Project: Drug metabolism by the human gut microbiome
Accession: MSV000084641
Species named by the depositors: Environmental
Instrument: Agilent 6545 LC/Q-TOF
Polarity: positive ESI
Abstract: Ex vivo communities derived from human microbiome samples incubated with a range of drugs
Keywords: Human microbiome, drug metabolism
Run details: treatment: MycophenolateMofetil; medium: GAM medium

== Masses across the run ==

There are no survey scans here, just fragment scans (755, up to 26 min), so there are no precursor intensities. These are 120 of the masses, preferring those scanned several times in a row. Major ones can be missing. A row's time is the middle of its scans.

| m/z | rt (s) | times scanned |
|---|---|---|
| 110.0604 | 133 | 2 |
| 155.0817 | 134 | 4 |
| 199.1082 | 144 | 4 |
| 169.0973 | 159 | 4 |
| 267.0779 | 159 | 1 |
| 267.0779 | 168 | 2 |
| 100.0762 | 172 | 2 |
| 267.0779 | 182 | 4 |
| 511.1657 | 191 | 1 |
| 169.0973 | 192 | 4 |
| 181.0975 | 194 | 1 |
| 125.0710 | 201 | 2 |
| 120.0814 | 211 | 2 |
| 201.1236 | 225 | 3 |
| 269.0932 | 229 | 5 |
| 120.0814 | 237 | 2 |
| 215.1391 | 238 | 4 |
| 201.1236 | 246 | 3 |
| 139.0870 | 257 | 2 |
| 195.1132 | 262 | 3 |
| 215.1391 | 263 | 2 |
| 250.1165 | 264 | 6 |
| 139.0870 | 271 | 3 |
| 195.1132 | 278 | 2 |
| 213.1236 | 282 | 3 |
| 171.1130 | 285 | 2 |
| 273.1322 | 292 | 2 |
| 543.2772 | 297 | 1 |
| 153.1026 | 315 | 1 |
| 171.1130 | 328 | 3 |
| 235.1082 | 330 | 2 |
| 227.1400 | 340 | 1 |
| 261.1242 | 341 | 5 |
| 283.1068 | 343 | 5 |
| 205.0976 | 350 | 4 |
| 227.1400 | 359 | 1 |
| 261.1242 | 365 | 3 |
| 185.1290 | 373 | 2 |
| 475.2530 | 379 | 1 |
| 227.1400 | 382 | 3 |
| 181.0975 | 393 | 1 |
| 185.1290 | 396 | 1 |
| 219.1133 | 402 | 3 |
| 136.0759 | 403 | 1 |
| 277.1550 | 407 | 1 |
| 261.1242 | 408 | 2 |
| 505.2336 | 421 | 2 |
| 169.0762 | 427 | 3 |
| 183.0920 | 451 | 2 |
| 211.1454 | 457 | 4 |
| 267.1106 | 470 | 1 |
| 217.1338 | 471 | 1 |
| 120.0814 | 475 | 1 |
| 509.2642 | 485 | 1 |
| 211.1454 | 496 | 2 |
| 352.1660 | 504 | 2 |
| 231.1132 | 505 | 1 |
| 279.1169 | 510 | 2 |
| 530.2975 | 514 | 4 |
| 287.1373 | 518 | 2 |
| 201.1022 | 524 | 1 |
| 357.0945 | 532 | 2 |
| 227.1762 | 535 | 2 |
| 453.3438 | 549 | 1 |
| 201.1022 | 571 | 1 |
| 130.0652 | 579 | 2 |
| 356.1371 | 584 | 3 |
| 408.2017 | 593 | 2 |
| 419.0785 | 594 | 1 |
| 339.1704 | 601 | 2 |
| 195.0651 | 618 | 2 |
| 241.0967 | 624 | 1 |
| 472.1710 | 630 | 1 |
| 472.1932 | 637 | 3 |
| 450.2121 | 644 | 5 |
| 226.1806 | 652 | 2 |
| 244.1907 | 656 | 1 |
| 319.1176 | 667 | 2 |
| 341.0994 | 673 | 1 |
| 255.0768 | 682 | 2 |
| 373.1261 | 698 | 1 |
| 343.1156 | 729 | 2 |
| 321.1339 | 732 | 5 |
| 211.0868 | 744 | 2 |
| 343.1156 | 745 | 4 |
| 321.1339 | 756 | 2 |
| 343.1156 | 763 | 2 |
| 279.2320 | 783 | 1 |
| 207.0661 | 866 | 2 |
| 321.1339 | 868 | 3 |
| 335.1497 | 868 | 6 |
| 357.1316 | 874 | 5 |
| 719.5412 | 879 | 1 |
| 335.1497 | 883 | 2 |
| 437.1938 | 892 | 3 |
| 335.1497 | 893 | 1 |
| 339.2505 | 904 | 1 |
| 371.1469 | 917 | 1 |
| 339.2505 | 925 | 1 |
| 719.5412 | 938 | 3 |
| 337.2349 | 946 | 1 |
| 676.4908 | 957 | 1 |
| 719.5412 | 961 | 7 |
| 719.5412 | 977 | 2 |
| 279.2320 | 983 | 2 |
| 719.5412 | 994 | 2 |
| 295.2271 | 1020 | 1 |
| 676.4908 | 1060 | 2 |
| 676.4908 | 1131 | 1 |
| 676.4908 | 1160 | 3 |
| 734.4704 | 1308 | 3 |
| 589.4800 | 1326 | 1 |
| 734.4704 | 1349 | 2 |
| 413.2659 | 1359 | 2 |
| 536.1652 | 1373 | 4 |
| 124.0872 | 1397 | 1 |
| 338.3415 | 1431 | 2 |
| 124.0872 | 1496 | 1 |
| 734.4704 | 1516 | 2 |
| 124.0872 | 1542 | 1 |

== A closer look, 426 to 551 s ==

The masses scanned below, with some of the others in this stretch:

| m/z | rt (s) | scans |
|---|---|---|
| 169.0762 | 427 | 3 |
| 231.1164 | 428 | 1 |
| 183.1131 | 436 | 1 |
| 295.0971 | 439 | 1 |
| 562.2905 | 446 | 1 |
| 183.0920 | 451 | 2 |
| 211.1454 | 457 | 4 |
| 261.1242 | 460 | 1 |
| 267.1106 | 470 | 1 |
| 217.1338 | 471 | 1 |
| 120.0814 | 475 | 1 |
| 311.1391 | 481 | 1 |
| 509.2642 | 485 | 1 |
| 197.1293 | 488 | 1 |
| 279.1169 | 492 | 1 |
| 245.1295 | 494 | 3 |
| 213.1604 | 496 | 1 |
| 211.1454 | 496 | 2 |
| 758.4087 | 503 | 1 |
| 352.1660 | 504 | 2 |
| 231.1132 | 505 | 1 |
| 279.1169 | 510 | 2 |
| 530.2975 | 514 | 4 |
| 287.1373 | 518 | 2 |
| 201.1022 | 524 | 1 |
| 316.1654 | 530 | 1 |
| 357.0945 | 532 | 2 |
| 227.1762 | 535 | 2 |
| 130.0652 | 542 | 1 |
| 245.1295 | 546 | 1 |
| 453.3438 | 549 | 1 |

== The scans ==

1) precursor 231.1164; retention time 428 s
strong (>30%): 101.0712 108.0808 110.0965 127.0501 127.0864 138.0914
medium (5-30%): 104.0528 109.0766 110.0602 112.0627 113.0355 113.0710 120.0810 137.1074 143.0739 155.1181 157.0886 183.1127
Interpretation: Tentative composition C10H19N2O2S+. This spectrum alone may not be enough to confirm it. Confidence 0.84.
Annotated peaks:
- m/z 183.1127 C9H15N2O2+
- m/z 155.1181 C8H15N2O+
- m/z 138.0914 C8H12NO+
- m/z 137.1074 C8H13N2+
- m/z 127.0864 C6H11N2O+
- m/z 127.0501 C5H7N2O2+
- m/z 120.0810 C8H10N+
- m/z 113.0710 C5H9N2O+
- m/z 113.0355 C4H5N2O2+
- m/z 110.0965 C7H12N+
- m/z 110.0602 C6H8NO+
- m/z 109.0766 C6H9N2+
- m/z 108.0808 C7H10N+
- m/z 104.0528 C4H10NS+
- m/z 101.0712 C4H9N2O+
Chance of each structure for C10H18N2O2S [M+H]+:
- 3-(2-methylsulfanylethyl)-6-propan-2-ylpiperazine-2,5-dione, CSCCC1NC(=O)C(C(C)C)NC1=O (0.51)
- not listed (0.49)

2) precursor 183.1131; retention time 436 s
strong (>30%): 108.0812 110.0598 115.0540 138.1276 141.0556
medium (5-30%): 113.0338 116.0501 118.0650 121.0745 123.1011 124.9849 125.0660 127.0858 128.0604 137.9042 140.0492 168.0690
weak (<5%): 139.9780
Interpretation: Precursor loses C2H5NO2 to 108.0812. By mass alone: 110.0598 C6H8NO+, 108.0812 C7H10N+.

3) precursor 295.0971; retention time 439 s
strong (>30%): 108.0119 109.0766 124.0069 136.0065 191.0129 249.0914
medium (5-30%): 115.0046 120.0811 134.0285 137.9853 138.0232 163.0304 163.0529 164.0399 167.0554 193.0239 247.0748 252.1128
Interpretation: Precursor loses CH2O2 to 249.0914. By mass alone: 120.0811 C8H10N+.

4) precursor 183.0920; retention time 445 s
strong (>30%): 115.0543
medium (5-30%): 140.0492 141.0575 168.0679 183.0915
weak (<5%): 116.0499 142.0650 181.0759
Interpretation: Level 2: Harman | C12H10N2 | [M+H]+ | Cc1nccc2c1[nH]c1ccccc12 A positional isomer or stereoisomer could give the same spectrum.
Annotated peaks:
- m/z 183.0915 C12H11N2+ (precursor)
- m/z 168.0679 C11H8N2+•
- m/z 142.0650 C10H8N+
- m/z 140.0492 C10H6N+
- m/z 116.0499 C8H6N+
- m/z 115.0543 C9H7+

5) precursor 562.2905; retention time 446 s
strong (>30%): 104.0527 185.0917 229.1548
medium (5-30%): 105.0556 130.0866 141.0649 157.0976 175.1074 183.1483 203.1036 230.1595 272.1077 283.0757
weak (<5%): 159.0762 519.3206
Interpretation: C24H44N5O8S+; most likely C24H43N5O8S as [M+H]+. No structure assigned. Confidence 0.86.
Annotated peaks:
- m/z 229.1548 C11H21N2O3+
- m/z 203.1036 C8H15N2O4+
- m/z 185.0917 C8H13N2O3+
- m/z 183.1483 C10H19N2O+
- m/z 175.1074 C7H15N2O3+
- m/z 159.0762 C6H11N2O3+
- m/z 157.0976 C7H13N2O2+
- m/z 130.0866 C6H12NO2+
- m/z 104.0527 C4H10NS+

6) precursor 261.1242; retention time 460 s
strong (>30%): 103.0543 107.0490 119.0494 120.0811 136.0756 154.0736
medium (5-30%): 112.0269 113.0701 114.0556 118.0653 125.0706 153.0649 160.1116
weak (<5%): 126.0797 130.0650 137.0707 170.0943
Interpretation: Likely cyclo(tyrosyl-prolyl), O=C1NC(Cc2ccc(O)cc2)C(=O)N2CCCC12 or a close isomer (C14H16N2O3, [M+H]+). Confidence 0.75.
Annotated peaks:
- m/z 160.1116 C11H14N+
- m/z 154.0736 C7H10N2O2+•
- m/z 153.0649 C7H9N2O2+
- m/z 137.0707 C7H9N2O+
- m/z 136.0756 C8H10NO+
- m/z 130.0650 C9H8N+
- m/z 125.0706 C6H9N2O+
- m/z 120.0811 C8H10N+
- m/z 119.0494 C8H7O+
- m/z 118.0653 C8H8N+
- m/z 114.0556 C5H8NO2+
- m/z 113.0701 C5H9N2O+
- m/z 107.0490 C7H7O+
- m/z 103.0543 C8H7+
Chance of each structure for C14H16N2O3 [M+H]+:
- cyclo(tyrosyl-prolyl), O=C1NC(Cc2ccc(O)cc2)C(=O)N2CCCC12 (0.49)
- cyclo(-L-Phe-D-6-Hyp), O=C1C(Cc2ccccc2)N=C(O)C2(O)CCCN12 (0.14)
- O=C1NC2CCCN(C2=O)C1Cc1ccc(O)cc1 (0.04)
- cyclo(Phe-4-Hyp), O=C1C(Cc2ccccc2)N=C(O)C2CC(O)CN12 (0.04)
- not listed (0.29)

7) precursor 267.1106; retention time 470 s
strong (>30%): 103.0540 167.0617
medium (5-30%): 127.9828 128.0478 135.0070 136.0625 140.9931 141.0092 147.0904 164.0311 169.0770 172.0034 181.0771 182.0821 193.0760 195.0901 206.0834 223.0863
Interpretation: The ion is C14H16N2NaO2+. This ion alone may not settle the call.

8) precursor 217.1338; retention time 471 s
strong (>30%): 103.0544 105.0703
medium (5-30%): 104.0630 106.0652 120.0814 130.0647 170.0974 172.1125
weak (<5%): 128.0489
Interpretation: The ion is C13H17N2O+. Confidence 0.98.
Annotated peaks:
- m/z 172.1125 C12H14N+
- m/z 170.0974 C12H12N+
- m/z 130.0647 C9H8N+
- m/z 128.0489 C9H6N+
- m/z 120.0814 C8H10N+
- m/z 106.0652 C7H8N+
- m/z 105.0703 C8H9+
- m/z 103.0544 C8H7+

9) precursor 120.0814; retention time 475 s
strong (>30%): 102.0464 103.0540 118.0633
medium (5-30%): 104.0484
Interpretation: Tentative composition C8H10N+. Confidence 0.82.
Annotated peaks:
- m/z 103.0540 C8H7+
- m/z 102.0464 C8H6+•

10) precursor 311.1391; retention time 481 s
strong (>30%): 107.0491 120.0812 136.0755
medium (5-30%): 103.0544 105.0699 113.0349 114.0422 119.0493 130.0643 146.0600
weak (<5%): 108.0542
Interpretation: C18H19N2O3+; most likely C18H18N2O3 as [M+H]+. No structure assigned. Confidence 1.00.
Annotated peaks:
- m/z 146.0600 C9H8NO+
- m/z 136.0755 C8H10NO+
- m/z 130.0643 C9H8N+
- m/z 120.0812 C8H10N+
- m/z 119.0493 C8H7O+
- m/z 113.0349 C4H5N2O2+
- m/z 107.0491 C7H7O+
- m/z 105.0699 C8H9+
- m/z 103.0544 C8H7+
Chance of each structure for C18H18N2O3 [M+H]+:
- cyclo(L-Tyr-Phe), O=C1NC(Cc2ccc(O)cc2)C(=O)NC1Cc1ccccc1 (0.58)
- not listed (0.42)

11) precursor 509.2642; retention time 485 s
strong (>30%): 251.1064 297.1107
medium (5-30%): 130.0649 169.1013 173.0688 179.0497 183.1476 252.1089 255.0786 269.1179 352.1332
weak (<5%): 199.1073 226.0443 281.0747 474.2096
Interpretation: By mass alone: 169.1013 C13H13+, 130.0649 C9H8N+.

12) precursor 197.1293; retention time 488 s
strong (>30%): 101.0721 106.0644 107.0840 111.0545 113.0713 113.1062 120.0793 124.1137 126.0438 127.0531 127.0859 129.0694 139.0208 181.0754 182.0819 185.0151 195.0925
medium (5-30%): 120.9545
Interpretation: By mass alone: 113.0713 C5H9N2O+.

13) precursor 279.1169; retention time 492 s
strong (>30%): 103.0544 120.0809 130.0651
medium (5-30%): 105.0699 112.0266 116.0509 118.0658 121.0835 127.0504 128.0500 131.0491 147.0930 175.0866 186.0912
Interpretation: C14H19N2O2S+; most likely C14H18N2O2S as [M+H]+. No structure assigned. Confidence 0.93.
Annotated peaks:
- m/z 186.0912 C12H12NO+
- m/z 175.0866 C10H11N2O+
- m/z 131.0491 C9H7O+
- m/z 130.0651 C9H8N+
- m/z 128.0500 C9H6N+
- m/z 127.0504 C5H7N2O2+
- m/z 120.0809 C8H10N+
- m/z 118.0658 C8H8N+
- m/z 105.0699 C8H9+
- m/z 103.0544 C8H7+
Chance of each structure for C14H18N2O2S [M+H]+:
- 3-benzyl-6-(2-methylsulfanylethyl)piperazine-2,5-dione, CSCCC1NC(=O)C(Cc2ccccc2)NC1=O (in silico) (0.21)
- not listed (0.79)

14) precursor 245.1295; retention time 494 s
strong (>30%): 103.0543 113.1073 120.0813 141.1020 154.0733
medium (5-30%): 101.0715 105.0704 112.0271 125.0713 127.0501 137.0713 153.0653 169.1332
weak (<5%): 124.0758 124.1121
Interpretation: Tentatively cyclo(L-Phe-D-Pro), O=C1NC(Cc2ccccc2)C(=O)N2CCCC12 or a related isomer (C14H16N2O2, [M+H]+). Confidence 0.65.
Annotated peaks:
- m/z 154.0733 C7H10N2O2+•
- m/z 153.0653 C7H9N2O2+
- m/z 141.1020 C7H13N2O+
- m/z 137.0713 C7H9N2O+
- m/z 127.0501 C5H7N2O2+
- m/z 125.0713 C6H9N2O+
- m/z 124.1121 C8H14N+
- m/z 124.0758 C7H10NO+
- m/z 120.0813 C8H10N+
- m/z 113.1073 C6H13N2+
- m/z 105.0704 C8H9+
- m/z 103.0543 C8H7+
- m/z 101.0715 C4H9N2O+

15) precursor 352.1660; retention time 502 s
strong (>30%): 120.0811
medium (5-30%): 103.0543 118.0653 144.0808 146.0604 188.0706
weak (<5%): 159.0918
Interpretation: C20H21N3O3, [M+H]+: H-phe-trp-oh or an isomer (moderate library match). NC(Cc1ccccc1)C(=O)NC(Cc1c[nH]c2ccccc12)C(=O)O.
Annotated peaks:
- m/z 188.0706 C11H10NO2+
- m/z 159.0918 C10H11N2+
- m/z 146.0604 C9H8NO+
- m/z 120.0811 C8H10N+
- m/z 103.0543 C8H7+

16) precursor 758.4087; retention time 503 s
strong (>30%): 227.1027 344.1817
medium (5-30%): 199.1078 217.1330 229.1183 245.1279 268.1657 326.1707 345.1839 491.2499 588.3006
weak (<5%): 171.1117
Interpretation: C37H56N7O10+; most likely C37H55N7O10 as [M+H]+. No structure assigned. Confidence 0.87.
Annotated peaks:
- m/z 588.3006 C24H42N7O10+
- m/z 491.2499 C24H35N4O7+
- m/z 344.1817 C15H26N3O6+
- m/z 326.1707 C15H24N3O5+
- m/z 268.1657 C13H22N3O3+
- m/z 245.1279 C14H17N2O2+
- m/z 229.1183 C10H17N2O4+
- m/z 227.1027 C10H15N2O4+
- m/z 217.1330 C13H17N2O+
- m/z 199.1078 C9H15N2O3+
Chance of each structure for C37H55N7O10 [M+H]+:
- CC(NC(=O)C(N)C(C)C)C(=O)N1CCCC1C(=O)NC(Cc1ccccc1)C(=O)N1CCCC1C(=O)NC(CCC(=O)O)C(=O)NC(C(=O)O)C(C)C (in silico) (0.22)
- not listed (0.78)

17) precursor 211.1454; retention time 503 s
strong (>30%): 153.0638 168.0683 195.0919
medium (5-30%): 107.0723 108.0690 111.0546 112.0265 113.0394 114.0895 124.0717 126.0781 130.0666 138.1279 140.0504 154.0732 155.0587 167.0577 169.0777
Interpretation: By mass alone: 138.1279 C9H16N+.

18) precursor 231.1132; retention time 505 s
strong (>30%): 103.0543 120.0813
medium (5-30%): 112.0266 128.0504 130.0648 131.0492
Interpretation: C13H15N2O2+; most likely C13H14N2O2 as [M+H]+. No structure assigned. Confidence 0.95.
Annotated peaks:
- m/z 131.0492 C9H7O+
- m/z 130.0648 C9H8N+
- m/z 128.0504 C9H6N+
- m/z 120.0813 C8H10N+
- m/z 103.0543 C8H7+

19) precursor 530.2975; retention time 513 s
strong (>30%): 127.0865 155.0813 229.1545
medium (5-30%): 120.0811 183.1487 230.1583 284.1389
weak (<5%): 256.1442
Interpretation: The ion is C27H40N5O6+. Confidence 1.00. Likely class: Polypeptides.
Annotated peaks:
- m/z 284.1389 C16H18N3O2+
- m/z 256.1442 C15H18N3O+
- m/z 229.1545 C11H21N2O3+
- m/z 183.1487 C10H19N2O+
- m/z 155.0813 C7H11N2O2+
- m/z 127.0865 C6H11N2O+
- m/z 120.0811 C8H10N+

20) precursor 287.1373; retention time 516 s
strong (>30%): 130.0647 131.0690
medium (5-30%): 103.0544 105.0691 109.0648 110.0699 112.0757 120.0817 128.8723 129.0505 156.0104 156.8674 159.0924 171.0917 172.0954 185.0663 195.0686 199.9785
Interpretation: By mass alone: 171.0917 C11H11N2+, 130.0647 C9H8N+, 112.0757 C6H10NO+, 109.0648 C7H9O+, 103.0544 C8H7+.

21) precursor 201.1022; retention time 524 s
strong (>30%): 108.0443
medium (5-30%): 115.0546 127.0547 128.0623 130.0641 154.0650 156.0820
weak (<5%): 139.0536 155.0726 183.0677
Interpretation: Best structure, with high confidence: 4,4`-Oxydianiline, Nc1ccc(Oc2ccc(N)cc2)cc1 (C12H12N2O, [M+H]+). Confidence 0.96.
Annotated peaks:
- m/z 154.0650 C11H8N+
- m/z 139.0536 C11H7+
- m/z 128.0623 C10H8+•
- m/z 127.0547 C10H7+
- m/z 115.0546 C9H7+
- m/z 108.0443 C6H6NO+
Chance of each structure for C12H12N2O [M+H]+:
- 4,4`-Oxydianiline, Nc1ccc(Oc2ccc(N)cc2)cc1 (0.96)
- not listed (0.04)

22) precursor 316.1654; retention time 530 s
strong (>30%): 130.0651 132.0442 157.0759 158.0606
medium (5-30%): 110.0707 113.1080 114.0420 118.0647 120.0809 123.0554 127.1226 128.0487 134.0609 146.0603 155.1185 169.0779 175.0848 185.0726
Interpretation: C17H22N3O3+; most likely C17H21N3O3 as [M+H]+. No structure assigned. Confidence 0.99.
Annotated peaks:
- m/z 158.0606 C10H8NO+
- m/z 157.0759 C10H9N2+
- m/z 155.1185 C8H15N2O+
- m/z 146.0603 C9H8NO+
- m/z 134.0609 C8H8NO+
- m/z 132.0442 C8H6NO+
- m/z 130.0651 C9H8N+
- m/z 128.0487 C9H6N+
- m/z 127.1226 C7H15N2+
- m/z 123.0554 C6H7N2O+
- m/z 120.0809 C8H10N+
- m/z 118.0647 C8H8N+
- m/z 113.1080 C6H13N2+
- m/z 110.0707 C5H8N3+
Chance of each structure for C17H21N3O3 [M+H]+:
- CC(C)CC1NC(=O)C2CC3(O)c4ccccc4NC3N2C1=O (0.46)
- CC(C)CC1NC(=O)C2CC3c4ccccc4NC3(O)N2C1=O (in silico) (0.04)
- CCC(C)C1NC(=O)C2CC3(O)c4ccccc4NC3N2C1=O (in silico) (0.03)
- not listed (0.47)

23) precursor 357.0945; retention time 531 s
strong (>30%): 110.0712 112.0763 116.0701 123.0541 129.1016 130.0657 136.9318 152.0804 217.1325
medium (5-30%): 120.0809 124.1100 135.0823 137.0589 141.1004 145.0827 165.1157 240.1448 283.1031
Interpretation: By mass alone: 130.0657 C9H8N+, 120.0809 C8H10N+, 110.0712 C5H8N3+.

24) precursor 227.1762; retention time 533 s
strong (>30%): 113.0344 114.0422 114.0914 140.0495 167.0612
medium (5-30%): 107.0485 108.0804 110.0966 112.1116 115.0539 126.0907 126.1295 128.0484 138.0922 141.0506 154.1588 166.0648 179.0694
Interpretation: C12H23N2O2+; most likely C12H22N2O2 as [M+H]+. No structure assigned. Some main peaks are unassigned, so the spectrum may be mixed.

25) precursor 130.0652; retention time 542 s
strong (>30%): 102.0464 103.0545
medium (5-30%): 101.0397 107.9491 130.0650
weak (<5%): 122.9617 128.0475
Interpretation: The ion is C9H8N+. Confidence 1.00.
Annotated peaks:
- m/z 130.0650 C9H8N+ (precursor)
- m/z 103.0545 C8H7+
- m/z 102.0464 C8H6+•

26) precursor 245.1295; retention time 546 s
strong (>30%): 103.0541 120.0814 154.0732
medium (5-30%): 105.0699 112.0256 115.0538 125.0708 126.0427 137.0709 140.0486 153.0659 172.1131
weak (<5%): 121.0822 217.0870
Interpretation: Tentatively cyclo(L-Phe-D-Pro), O=C1NC(Cc2ccccc2)C(=O)N2CCCC12 or a related isomer (C14H16N2O2, [M+H]+). Confidence 0.58.
Annotated peaks:
- m/z 172.1131 C12H14N+
- m/z 154.0732 C7H10N2O2+•
- m/z 153.0659 C7H9N2O2+
- m/z 140.0486 C10H6N+
- m/z 137.0709 C7H9N2O+
- m/z 125.0708 C6H9N2O+
- m/z 120.0814 C8H10N+
- m/z 115.0538 C9H7+
- m/z 105.0699 C8H9+
- m/z 103.0541 C8H7+

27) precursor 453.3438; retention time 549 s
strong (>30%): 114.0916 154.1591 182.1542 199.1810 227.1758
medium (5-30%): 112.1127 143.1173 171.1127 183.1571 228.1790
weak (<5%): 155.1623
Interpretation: The ion is C24H45N4O4+. Confidence 1.00. Likely class: Carboxylic acids and derivatives.
Annotated peaks:
- m/z 227.1758 C12H23N2O2+
- m/z 199.1810 C11H23N2O+
- m/z 182.1542 C11H20NO+
- m/z 171.1127 C8H15N2O2+
- m/z 154.1591 C10H20N+
- m/z 143.1173 C7H15N2O+
- m/z 114.0916 C6H12NO+
- m/z 112.1127 C7H14N+

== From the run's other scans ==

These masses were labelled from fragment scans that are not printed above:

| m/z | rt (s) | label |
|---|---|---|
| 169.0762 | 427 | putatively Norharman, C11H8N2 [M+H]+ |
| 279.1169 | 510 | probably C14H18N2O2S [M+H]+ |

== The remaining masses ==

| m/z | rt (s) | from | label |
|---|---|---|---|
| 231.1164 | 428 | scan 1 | tentatively C10H19N2O2S+ |
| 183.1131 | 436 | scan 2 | unknown |
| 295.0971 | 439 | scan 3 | unknown |
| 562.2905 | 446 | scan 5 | probably C24H43N5O8S [M+H]+ |
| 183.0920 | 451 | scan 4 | putatively Harman, C12H10N2 [M+H]+ |
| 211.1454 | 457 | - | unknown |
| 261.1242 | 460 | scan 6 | likely cyclo(tyrosyl-prolyl) or an isomer, C14H16N2O3 [M+H]+ |
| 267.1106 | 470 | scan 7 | probably C14H16N2NaO2+ |
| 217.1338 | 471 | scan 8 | C13H17N2O+ |
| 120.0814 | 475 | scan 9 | tentatively C8H10N+ |
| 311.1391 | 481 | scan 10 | probably C18H18N2O3 [M+H]+ |
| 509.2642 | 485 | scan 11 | unknown |
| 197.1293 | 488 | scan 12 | unknown |
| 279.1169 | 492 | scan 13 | probably C14H18N2O2S [M+H]+ |
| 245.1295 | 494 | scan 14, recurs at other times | tentatively cyclo(L-Phe-D-Pro) or an isomer, C14H16N2O2 [M+H]+ (perhaps background, or a peak's tail) |
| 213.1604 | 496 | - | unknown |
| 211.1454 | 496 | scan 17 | unknown |
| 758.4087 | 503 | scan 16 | probably C37H55N7O10 [M+H]+ |
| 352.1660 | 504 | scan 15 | tentatively H-phe-trp-oh or an isomer, C20H21N3O3 [M+H]+ |
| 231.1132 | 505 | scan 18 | probably C13H14N2O2 [M+H]+ |
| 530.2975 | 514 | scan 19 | C27H40N5O6+ |
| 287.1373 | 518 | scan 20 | unknown |
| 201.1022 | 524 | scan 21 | 4,4`-Oxydianiline, C12H12N2O [M+H]+, usually a lab contaminant |
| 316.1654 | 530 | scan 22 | probably C17H21N3O3 [M+H]+ |
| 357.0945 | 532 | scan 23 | unknown |
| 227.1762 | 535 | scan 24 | probably C12H22N2O2 [M+H]+ (the spectrum may be mixed) |
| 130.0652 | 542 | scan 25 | C9H8N+ |
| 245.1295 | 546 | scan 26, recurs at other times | tentatively cyclo(L-Phe-D-Pro) or an isomer, C14H16N2O2 [M+H]+ (perhaps background, or a peak's tail) |
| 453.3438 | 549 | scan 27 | C24H45N4O4+ |